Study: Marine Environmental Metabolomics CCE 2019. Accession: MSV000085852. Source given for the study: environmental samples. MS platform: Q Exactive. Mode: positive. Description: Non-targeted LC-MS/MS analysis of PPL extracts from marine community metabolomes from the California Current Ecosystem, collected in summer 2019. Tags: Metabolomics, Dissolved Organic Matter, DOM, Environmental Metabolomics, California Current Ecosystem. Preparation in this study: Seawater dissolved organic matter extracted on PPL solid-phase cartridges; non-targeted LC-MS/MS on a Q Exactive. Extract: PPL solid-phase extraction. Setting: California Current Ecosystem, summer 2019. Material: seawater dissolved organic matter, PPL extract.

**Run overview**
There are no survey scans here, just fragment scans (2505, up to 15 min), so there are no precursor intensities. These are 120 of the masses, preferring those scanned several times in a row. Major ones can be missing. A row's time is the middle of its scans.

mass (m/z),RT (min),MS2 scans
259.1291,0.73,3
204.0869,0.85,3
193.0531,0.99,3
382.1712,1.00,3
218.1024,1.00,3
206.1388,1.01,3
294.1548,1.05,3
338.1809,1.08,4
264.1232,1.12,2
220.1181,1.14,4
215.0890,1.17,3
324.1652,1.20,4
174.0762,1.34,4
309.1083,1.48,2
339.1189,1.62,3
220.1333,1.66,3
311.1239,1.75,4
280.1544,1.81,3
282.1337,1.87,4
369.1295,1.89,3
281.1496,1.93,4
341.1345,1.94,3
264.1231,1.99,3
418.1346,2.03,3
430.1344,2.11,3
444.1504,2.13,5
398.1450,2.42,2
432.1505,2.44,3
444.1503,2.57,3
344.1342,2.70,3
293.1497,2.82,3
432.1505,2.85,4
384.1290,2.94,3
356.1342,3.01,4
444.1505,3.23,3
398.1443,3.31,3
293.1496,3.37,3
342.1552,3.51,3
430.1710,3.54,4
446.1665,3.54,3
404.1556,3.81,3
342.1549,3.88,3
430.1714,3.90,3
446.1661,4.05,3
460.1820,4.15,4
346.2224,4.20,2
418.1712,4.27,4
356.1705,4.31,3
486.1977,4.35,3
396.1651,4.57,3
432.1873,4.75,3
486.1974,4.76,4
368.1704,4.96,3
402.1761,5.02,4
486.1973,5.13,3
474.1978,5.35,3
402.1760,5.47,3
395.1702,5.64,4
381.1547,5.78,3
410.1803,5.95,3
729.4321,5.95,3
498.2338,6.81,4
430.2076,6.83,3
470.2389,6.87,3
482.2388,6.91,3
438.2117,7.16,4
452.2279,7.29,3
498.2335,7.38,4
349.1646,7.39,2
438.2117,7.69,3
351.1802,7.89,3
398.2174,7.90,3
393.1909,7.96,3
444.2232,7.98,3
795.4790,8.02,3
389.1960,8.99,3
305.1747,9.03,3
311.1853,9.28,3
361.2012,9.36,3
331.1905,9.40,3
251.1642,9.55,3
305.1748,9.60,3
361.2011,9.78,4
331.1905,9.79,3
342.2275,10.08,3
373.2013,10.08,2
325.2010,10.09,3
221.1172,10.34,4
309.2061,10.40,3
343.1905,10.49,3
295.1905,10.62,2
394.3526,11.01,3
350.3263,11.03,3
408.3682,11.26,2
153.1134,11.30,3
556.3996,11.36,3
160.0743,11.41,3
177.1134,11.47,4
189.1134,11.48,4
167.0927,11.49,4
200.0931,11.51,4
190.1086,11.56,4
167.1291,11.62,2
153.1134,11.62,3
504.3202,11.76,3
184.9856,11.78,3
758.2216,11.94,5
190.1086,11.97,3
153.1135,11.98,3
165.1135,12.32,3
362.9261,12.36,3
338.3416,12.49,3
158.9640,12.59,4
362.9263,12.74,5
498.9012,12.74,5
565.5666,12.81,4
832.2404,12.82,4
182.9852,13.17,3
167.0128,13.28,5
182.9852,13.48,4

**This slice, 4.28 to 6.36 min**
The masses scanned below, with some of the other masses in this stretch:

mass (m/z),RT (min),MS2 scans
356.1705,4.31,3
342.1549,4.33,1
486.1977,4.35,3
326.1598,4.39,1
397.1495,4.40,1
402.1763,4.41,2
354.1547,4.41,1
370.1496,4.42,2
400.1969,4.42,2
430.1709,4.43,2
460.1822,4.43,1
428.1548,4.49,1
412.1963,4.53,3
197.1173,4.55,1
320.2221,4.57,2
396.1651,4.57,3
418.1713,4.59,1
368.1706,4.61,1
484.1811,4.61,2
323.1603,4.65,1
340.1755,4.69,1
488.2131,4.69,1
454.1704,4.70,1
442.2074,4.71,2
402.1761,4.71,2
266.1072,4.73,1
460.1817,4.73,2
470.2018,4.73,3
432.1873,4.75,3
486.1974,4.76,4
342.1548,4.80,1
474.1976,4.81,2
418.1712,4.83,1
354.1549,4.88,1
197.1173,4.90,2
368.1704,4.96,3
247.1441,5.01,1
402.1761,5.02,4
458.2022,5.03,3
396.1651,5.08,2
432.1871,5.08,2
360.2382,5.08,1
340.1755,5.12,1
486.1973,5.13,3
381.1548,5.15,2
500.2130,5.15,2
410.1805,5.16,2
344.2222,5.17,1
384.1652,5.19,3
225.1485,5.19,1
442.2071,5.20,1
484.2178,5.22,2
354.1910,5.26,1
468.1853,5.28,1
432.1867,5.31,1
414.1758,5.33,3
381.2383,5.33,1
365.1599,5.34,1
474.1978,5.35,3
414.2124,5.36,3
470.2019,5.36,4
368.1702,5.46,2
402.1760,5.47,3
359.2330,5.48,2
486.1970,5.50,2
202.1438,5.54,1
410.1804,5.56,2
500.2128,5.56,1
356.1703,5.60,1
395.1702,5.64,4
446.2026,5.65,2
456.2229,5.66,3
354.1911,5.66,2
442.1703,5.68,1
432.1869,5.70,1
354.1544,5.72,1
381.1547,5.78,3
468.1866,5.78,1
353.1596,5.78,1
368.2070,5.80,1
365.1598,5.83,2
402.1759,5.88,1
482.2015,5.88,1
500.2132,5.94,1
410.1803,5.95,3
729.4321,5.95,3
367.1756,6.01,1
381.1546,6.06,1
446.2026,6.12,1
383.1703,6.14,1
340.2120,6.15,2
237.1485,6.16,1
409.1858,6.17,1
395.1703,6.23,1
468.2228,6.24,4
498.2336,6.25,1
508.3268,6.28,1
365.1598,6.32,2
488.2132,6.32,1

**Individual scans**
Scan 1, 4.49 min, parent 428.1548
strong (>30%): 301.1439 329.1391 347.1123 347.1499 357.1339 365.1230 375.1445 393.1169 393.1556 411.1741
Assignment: C19H26NO10+; most likely C19H22O10 as [M+NH4]+. No structure assigned. Estimated probability 0.90.
Annotated peaks: 301.1439 C18H21O4+ loss of CH5NO6; 365.1230 C18H21O8+ loss of CH5NO2

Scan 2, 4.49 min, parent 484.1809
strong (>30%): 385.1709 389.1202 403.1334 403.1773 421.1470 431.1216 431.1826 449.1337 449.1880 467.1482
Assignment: C22H30NO11+; most likely C22H26O11 as [M+NH4]+. No structure assigned.

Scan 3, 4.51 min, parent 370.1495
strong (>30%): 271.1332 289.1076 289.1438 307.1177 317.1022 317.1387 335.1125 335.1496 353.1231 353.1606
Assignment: The ion is C17H24NO8+. Estimated probability 0.99.
Annotated peaks: 289.1076 C16H17O5+; 307.1177 C16H19O6+ loss of CH5NO2; 317.1022 C17H17O6+ loss of 2 H2O + NH3; 335.1125 C17H19O7+ loss of H2O + NH3; 353.1231 C17H21O8+ loss of NH3

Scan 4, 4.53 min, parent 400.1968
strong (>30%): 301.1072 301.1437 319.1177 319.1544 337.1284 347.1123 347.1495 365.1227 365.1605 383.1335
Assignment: C19H30NO8+; most likely C19H26O8 as [M+NH4]+. No structure assigned. Estimated probability 0.96.
Annotated peaks: 301.1072 C17H17O5+; 301.1437 C18H21O4+; 319.1177 C17H19O6+; 319.1544 C18H23O5+; 337.1284 C17H21O7+; 347.1495 C19H23O6+ loss of 2 H2O + NH3; 365.1605 C19H25O7+ loss of H2O + NH3

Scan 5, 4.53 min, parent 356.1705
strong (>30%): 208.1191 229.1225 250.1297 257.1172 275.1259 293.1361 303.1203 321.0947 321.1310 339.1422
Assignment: The ion is C17H26NO7+. A better scan would help confirm this.

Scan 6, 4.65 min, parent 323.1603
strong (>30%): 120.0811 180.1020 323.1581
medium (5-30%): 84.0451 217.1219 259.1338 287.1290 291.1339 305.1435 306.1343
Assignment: C16H23N2O5+; most likely C16H22N2O5 as [M+H]+. No structure assigned. Estimated probability 0.89. Likely class: Carboxylic acids and derivatives. A better scan would help confirm this.
Annotated peaks: 84.0451 C4H6NO+; 120.0811 C8H10N+; 180.1020 C10H14NO2+ loss of C6H9NO3; 291.1339 C15H19N2O4+ loss of CH4O; 306.1343 C16H20NO5+ loss of NH3; 323.1581 precursor

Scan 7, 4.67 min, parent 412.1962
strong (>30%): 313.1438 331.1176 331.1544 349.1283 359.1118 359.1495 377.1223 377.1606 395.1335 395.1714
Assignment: Precursor loses NH3 to 395.1714, H2O + NH3 to 377.1606.

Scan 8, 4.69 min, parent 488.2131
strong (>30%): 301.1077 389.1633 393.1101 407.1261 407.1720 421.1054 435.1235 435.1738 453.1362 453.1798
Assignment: Best ion formula, uncertain: C22H34NO11+.

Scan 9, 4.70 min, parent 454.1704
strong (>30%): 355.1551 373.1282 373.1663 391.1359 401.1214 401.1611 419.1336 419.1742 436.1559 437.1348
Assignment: C21H28NO10+; most likely C21H24O10 as [M+NH4]+. No structure assigned. A better scan would help confirm this. Estimated probability 0.81.
Annotated peaks: 373.1282 C20H21O7+; 419.1336 C21H23O9+ loss of H2O + NH3

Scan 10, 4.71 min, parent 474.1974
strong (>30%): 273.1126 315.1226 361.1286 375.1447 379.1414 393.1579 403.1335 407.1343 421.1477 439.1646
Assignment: C21H32NO11+; most likely C21H28O11 as [M+NH4]+. No structure assigned.

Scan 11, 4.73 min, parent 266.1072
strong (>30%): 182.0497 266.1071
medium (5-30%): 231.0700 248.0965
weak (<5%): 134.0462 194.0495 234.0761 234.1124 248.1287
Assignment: [M+H]+ of C11H15N5OS, probably CSc1nc(NCC=C(C)CO)c2[nH]cnc2n1. Estimated probability 0.80. Likely class: Imidazopyrimidines.
Candidates for C11H15N5OS [M+H]+, with the chance of each: CSc1nc(NCC=C(C)CO)c2[nH]cnc2n1 (0.80); not listed (0.20)
Annotated peaks: 182.0497 C6H8N5S+ (piece *Nc1nc(SC)nc2nc[nH]c12); 231.0700 C11H11N4S+ loss of H2O + NH3; 248.0965 C11H14N5S+ loss of H2O; 266.1071 precursor

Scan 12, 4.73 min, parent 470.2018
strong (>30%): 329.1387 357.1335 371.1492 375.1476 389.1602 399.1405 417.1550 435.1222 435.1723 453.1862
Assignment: The ion is C22H32NO10+. Estimated probability 0.99.
Annotated peaks: 329.1387 C19H21O5+; 357.1335 C20H21O6+; 371.1492 C21H23O6+; 389.1602 C21H25O7+; 417.1550 C22H25O8+ loss of 2 H2O + NH3

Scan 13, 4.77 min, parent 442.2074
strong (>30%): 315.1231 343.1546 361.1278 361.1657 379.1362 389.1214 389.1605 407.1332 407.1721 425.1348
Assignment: C21H32NO9+; most likely C21H28O9 as [M+NH4]+. No structure assigned. Estimated probability 0.92.
Annotated peaks: 315.1231 C18H19O5+; 343.1546 C20H23O5+; 361.1657 C20H25O6+; 389.1605 C21H25O7+ loss of 2 H2O + NH3; 407.1721 C21H27O8+ loss of H2O + NH3

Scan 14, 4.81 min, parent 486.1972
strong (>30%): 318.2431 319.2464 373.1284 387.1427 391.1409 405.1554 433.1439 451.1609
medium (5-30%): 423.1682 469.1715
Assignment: The ion is C22H32NO11+. Estimated probability 1.00.
Annotated peaks: 373.1284 C20H21O7+; 391.1409 C20H23O8+; 405.1554 C21H25O8+; 451.1609 C22H27O10+ loss of H2O + NH3; 469.1715 C22H29O11+ loss of NH3

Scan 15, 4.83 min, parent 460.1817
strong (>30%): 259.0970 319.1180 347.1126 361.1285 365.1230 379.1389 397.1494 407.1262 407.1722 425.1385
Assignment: C20H30NO11+; most likely C20H26O11 as [M+NH4]+. No structure assigned. Estimated probability 0.97.
Annotated peaks: 319.1180 C17H19O6+; 347.1126 C18H19O7+; 361.1285 C19H21O7+; 365.1230 C18H21O8+; 379.1389 C19H23O8+; 397.1494 C19H25O9+ loss of CH5NO2

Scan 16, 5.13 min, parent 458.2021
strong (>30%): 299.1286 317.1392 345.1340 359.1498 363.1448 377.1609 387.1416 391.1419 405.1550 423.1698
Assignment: The ion is C21H32NO10+. Estimated probability 0.99.
Annotated peaks: 299.1286 C18H19O4+; 317.1392 C18H21O5+; 345.1340 C19H21O6+; 359.1498 C20H23O6+; 363.1448 C19H23O7+; 377.1609 C20H25O7+; 405.1550 C21H25O8+ loss of 2 H2O + NH3

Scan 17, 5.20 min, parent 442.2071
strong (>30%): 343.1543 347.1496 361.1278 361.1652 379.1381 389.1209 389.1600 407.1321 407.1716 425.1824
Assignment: C21H32NO9+; most likely C21H28O9 as [M+NH4]+. No structure assigned. Estimated probability 0.97.
Annotated peaks: 343.1543 C20H23O5+; 347.1496 C19H23O6+; 361.1652 C20H25O6+; 389.1600 C21H25O7+ loss of 2 H2O + NH3; 407.1716 C21H27O8+ loss of H2O + NH3; 425.1824 C21H29O9+ loss of NH3

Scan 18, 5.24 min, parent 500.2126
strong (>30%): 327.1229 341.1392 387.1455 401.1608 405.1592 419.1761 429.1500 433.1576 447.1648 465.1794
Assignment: The ion is C23H34NO11+. Estimated probability 1.00.
Annotated peaks: 341.1392 C20H21O5+; 387.1455 C21H23O7+; 401.1608 C22H25O7+; 447.1648 C23H27O9+ loss of 2 H2O + NH3

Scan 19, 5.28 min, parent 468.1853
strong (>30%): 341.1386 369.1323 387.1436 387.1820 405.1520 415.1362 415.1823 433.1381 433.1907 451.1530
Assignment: The ion is C22H30NO10+. A better scan would help confirm this.

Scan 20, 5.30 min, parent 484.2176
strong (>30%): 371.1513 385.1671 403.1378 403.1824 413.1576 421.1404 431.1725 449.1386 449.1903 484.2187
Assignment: The ion is C23H34NO10+.

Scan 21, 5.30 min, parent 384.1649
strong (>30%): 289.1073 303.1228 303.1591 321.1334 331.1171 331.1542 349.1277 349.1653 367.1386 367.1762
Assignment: C18H26NO8+; most likely C18H22O8 as [M+NH4]+. No structure assigned. Estimated probability 0.98.
Annotated peaks: 289.1073 C16H17O5+; 303.1228 C17H19O5+; 321.1334 C17H21O6+ loss of CH5NO2; 367.1386 C18H23O8+ loss of NH3

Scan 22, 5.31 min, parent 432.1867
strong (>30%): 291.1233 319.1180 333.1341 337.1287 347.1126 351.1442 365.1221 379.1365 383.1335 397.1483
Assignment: The ion is C19H30NO10+. Estimated probability 0.95.
Annotated peaks: 291.1233 C16H19O5+; 319.1180 C17H19O6+; 333.1341 C18H21O6+; 337.1287 C17H21O7+; 347.1126 C18H19O7+; 351.1442 C18H23O7+; 383.1335 C18H23O9+

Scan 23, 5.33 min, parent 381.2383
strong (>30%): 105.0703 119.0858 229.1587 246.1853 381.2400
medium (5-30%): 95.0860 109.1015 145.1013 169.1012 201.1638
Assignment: Ranked ion formulas (unconfirmed): C20H33N2O5+, score 0.66. If right, neutral C20H32N2O5, [M+H]+. If C20H33N2O5+: assigned product ions: 246.1853 C16H24NO+, 229.1587 C16H21O+, 201.1638 C15H21+, 169.1012 C13H13+, 145.1013 C11H13+, 119.0858 C9H11+, 109.1015 C8H13+, 105.0703 C8H9+, 95.0860 C7H11+.

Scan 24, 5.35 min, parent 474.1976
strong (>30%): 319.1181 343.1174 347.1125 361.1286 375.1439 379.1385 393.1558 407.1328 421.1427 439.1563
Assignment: C21H32NO11+; most likely C21H28O11 as [M+NH4]+. No structure assigned. Estimated probability 0.88.
Annotated peaks: 347.1125 C18H19O7+; 361.1286 C19H21O7+; 375.1439 C20H23O7+; 393.1558 C20H25O8+

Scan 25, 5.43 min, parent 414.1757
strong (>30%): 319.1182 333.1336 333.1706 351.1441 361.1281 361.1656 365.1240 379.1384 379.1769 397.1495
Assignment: C19H28NO9+; most likely C19H24O9 as [M+NH4]+. No structure assigned. Estimated probability 0.99.
Annotated peaks: 319.1182 C17H19O6+; 333.1336 C18H21O6+; 351.1441 C18H23O7+ loss of CH5NO2; 361.1281 C19H21O7+ loss of 2 H2O + NH3; 365.1240 C18H21O8+; 397.1495 C19H25O9+ loss of NH3

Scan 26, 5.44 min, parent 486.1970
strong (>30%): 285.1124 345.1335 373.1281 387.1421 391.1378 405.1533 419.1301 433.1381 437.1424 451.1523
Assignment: The ion is C22H32NO11+. A better scan would help confirm this.

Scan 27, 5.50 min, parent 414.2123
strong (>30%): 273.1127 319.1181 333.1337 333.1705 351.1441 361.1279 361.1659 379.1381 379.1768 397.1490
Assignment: C20H32NO8+; most likely C20H28O8 as [M+NH4]+. No structure assigned. Estimated probability 0.96.
Annotated peaks: 319.1181 C17H19O6+; 333.1337 C18H21O6+; 333.1705 C19H25O5+; 351.1441 C18H23O7+; 361.1659 C20H25O6+ loss of 2 H2O + NH3; 379.1768 C20H27O7+ loss of H2O + NH3

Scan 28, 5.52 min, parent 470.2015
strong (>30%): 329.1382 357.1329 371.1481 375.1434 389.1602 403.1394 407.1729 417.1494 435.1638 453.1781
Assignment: C22H32NO10+; most likely C22H28O10 as [M+NH4]+. No structure assigned.

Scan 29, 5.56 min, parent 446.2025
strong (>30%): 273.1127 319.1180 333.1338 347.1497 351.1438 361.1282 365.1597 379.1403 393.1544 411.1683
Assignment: C20H32NO10+; most likely C20H28O10 as [M+NH4]+. No structure assigned. Estimated probability 0.91.
Annotated peaks: 319.1180 C17H19O6+; 333.1338 C18H21O6+; 347.1497 C19H23O6+; 351.1438 C18H23O7+; 361.1282 C19H21O7+; 365.1597 C19H25O7+; 379.1403 C19H23O8+; 393.1544 C20H25O8+ loss of 2 H2O + NH3

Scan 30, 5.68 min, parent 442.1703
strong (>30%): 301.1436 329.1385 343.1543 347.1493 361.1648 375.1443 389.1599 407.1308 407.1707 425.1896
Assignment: C20H28NO10+; most likely C20H24O10 as [M+NH4]+. No structure assigned.

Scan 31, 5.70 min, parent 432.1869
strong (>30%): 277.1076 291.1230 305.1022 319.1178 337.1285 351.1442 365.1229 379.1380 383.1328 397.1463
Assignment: C19H30NO10+; most likely C19H26O10 as [M+NH4]+. No structure assigned. Estimated probability 0.92.
Annotated peaks: 291.1230 C16H19O5+; 305.1022 C16H17O6+; 319.1178 C17H19O6+; 337.1285 C17H21O7+; 351.1442 C18H23O7+; 365.1229 C18H21O8+

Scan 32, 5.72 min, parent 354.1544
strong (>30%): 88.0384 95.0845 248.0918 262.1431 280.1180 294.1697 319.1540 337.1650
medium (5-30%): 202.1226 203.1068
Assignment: Best ion formula, uncertain: C17H24NO7+. A better scan would help confirm this.

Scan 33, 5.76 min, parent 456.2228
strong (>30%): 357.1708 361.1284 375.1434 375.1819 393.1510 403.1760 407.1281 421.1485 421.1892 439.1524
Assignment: The ion is C22H34NO9+.

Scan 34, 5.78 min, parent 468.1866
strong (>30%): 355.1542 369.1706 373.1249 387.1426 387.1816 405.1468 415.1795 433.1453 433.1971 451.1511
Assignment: Best ion formula, uncertain: C22H30NO10+.

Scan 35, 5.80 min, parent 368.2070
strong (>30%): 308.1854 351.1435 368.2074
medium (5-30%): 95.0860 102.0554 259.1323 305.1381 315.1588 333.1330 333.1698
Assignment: C19H30NO6+; most likely C19H29NO6 as [M+H]+. No structure assigned.

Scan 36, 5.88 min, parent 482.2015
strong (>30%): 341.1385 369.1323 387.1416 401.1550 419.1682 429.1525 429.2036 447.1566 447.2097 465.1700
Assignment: The ion is C23H32NO10+.

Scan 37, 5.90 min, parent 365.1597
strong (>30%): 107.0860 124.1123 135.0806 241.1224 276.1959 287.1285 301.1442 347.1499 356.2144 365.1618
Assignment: C19H25O7+; most likely C19H24O7 as [M+H]+. No structure assigned. Estimated probability 0.84.
Annotated peaks: 107.0860 C8H11+; 135.0806 C9H11O+; 241.1224 C16H17O2+ loss of C3H8O5; 287.1285 C17H19O4+ loss of C2H6O3; 301.1442 C18H21O4+ loss of CH2O2 + H2O; 347.1499 C19H23O6+ loss of H2O; 365.1618 precursor

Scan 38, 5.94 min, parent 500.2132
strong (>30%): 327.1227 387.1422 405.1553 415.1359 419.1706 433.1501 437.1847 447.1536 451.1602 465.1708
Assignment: C23H34NO11+; most likely C23H30O11 as [M+NH4]+. No structure assigned. Estimated probability 0.93.
Annotated peaks: 405.1553 C21H25O8+; 419.1706 C22H27O8+; 433.1501 C22H25O9+; 451.1602 C22H27O10+

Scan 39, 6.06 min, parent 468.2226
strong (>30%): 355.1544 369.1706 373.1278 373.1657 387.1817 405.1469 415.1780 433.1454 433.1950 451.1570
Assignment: The ion is C23H34NO9+.

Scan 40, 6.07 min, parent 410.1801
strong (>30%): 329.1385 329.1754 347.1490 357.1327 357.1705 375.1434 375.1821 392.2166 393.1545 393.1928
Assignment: The ion is C20H28NO8+. Estimated probability 0.99.
Annotated peaks: 329.1385 C19H21O5+; 347.1490 C19H23O6+ loss of CH5NO2; 393.1545 C20H25O8+ loss of NH3

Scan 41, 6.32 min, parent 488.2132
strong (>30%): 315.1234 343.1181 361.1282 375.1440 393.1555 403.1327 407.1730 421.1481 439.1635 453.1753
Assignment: C22H34NO11+; most likely C22H30O11 as [M+NH4]+. No structure assigned. Estimated probability 0.95.
Annotated peaks: 343.1181 C19H19O6+; 361.1282 C19H21O7+; 375.1440 C20H23O7+; 393.1555 C20H25O8+; 407.1730 C21H27O8+; 453.1753 C22H29O10+ loss of H2O + NH3

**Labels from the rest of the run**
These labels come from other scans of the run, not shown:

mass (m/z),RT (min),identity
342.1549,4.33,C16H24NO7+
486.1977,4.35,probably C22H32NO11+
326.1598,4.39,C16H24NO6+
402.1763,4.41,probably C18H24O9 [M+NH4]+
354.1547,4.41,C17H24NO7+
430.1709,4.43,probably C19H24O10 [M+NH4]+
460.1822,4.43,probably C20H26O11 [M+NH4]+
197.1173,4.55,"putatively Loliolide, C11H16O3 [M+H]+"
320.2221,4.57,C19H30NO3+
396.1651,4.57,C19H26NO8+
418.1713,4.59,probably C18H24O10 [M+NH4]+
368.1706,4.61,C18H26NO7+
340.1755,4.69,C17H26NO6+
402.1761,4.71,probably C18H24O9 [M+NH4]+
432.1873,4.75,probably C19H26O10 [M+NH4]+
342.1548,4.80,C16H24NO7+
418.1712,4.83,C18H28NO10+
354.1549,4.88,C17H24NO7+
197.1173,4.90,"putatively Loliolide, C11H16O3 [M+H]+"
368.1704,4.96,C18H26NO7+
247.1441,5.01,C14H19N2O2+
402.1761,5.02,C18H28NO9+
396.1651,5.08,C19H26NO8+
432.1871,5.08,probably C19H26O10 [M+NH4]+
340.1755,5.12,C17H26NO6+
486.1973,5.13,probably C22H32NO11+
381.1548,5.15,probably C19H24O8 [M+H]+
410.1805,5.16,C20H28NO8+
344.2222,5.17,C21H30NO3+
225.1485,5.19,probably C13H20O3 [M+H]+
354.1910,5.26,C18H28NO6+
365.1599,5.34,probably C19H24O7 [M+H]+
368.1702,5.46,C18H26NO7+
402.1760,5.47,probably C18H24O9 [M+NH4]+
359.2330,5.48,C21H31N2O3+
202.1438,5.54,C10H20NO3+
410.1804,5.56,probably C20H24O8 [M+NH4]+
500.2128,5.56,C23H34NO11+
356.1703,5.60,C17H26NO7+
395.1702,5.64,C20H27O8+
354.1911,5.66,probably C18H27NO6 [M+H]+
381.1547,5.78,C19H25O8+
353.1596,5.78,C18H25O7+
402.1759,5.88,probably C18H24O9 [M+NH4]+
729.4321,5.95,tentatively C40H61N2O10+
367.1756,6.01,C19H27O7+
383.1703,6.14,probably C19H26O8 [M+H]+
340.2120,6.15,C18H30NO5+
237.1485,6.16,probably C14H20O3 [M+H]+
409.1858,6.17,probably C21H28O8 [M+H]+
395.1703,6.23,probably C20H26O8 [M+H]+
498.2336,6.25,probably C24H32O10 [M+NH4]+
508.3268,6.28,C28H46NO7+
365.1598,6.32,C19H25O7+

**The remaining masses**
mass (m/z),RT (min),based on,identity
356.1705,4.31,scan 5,probably C17H26NO7+
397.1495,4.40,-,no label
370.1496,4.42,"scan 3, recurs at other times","C17H24NO8+ (perhaps background, or a peak's tail)"
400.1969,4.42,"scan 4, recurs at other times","probably C19H26O8 [M+NH4]+ (perhaps background, or a peak's tail)"
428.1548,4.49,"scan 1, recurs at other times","probably C19H22O10 [M+NH4]+ (perhaps background, or a peak's tail)"
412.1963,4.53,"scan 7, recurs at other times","no label (perhaps background, or a peak's tail)"
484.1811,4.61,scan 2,probably C22H26O11 [M+NH4]+
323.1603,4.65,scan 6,probably C16H22N2O5 [M+H]+
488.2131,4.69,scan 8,tentatively C22H34NO11+
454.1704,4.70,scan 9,probably C21H24O10 [M+NH4]+
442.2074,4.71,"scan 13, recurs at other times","probably C21H28O9 [M+NH4]+ (perhaps background, or a peak's tail)"
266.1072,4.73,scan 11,"likely CSc1nc(NCC=C(C)CO)c2[nH]cnc2n1, C11H15N5OS [M+H]+"
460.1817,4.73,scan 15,probably C20H26O11 [M+NH4]+
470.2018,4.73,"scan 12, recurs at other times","C22H32NO10+ (perhaps background, or a peak's tail)"
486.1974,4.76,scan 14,C22H32NO11+
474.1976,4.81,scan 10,probably C21H28O11 [M+NH4]+
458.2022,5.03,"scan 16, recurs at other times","C21H32NO10+ (perhaps background, or a peak's tail)"
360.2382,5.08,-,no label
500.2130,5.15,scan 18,C23H34NO11+
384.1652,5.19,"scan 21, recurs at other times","probably C18H22O8 [M+NH4]+ (perhaps background, or a peak's tail)"
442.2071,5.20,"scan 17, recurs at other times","probably C21H28O9 [M+NH4]+ (perhaps background, or a peak's tail)"
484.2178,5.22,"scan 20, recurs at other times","probably C23H34NO10+ (perhaps background, or a peak's tail)"
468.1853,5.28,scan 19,probably C22H30NO10+
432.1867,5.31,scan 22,C19H30NO10+
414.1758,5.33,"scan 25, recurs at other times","probably C19H24O9 [M+NH4]+ (perhaps background, or a peak's tail)"
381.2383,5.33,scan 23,no label
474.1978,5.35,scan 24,probably C21H28O11 [M+NH4]+
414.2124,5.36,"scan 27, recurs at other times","probably C20H28O8 [M+NH4]+ (perhaps background, or a peak's tail)"
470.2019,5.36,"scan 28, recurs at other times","probably C22H28O10 [M+NH4]+ (perhaps background, or a peak's tail)"
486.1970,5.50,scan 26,probably C22H32NO11+
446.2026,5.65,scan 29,probably C20H28O10 [M+NH4]+
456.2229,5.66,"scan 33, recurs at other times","probably C22H34NO9+ (perhaps background, or a peak's tail)"
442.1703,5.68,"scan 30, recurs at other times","probably C20H24O10 [M+NH4]+ (perhaps background, or a peak's tail)"
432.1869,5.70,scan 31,probably C19H26O10 [M+NH4]+
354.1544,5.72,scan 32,tentatively C17H24NO7+
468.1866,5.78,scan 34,tentatively C22H30NO10+
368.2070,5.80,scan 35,probably C19H29NO6 [M+H]+
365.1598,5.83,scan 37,probably C19H24O7 [M+H]+
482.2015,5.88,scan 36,probably C23H32NO10+
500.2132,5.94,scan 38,probably C23H30O11 [M+NH4]+
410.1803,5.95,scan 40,C20H28NO8+
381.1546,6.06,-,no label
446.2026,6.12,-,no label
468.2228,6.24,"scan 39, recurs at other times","probably C23H34NO9+ (perhaps background, or a peak's tail)"
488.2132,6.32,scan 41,probably C22H30O11 [M+NH4]+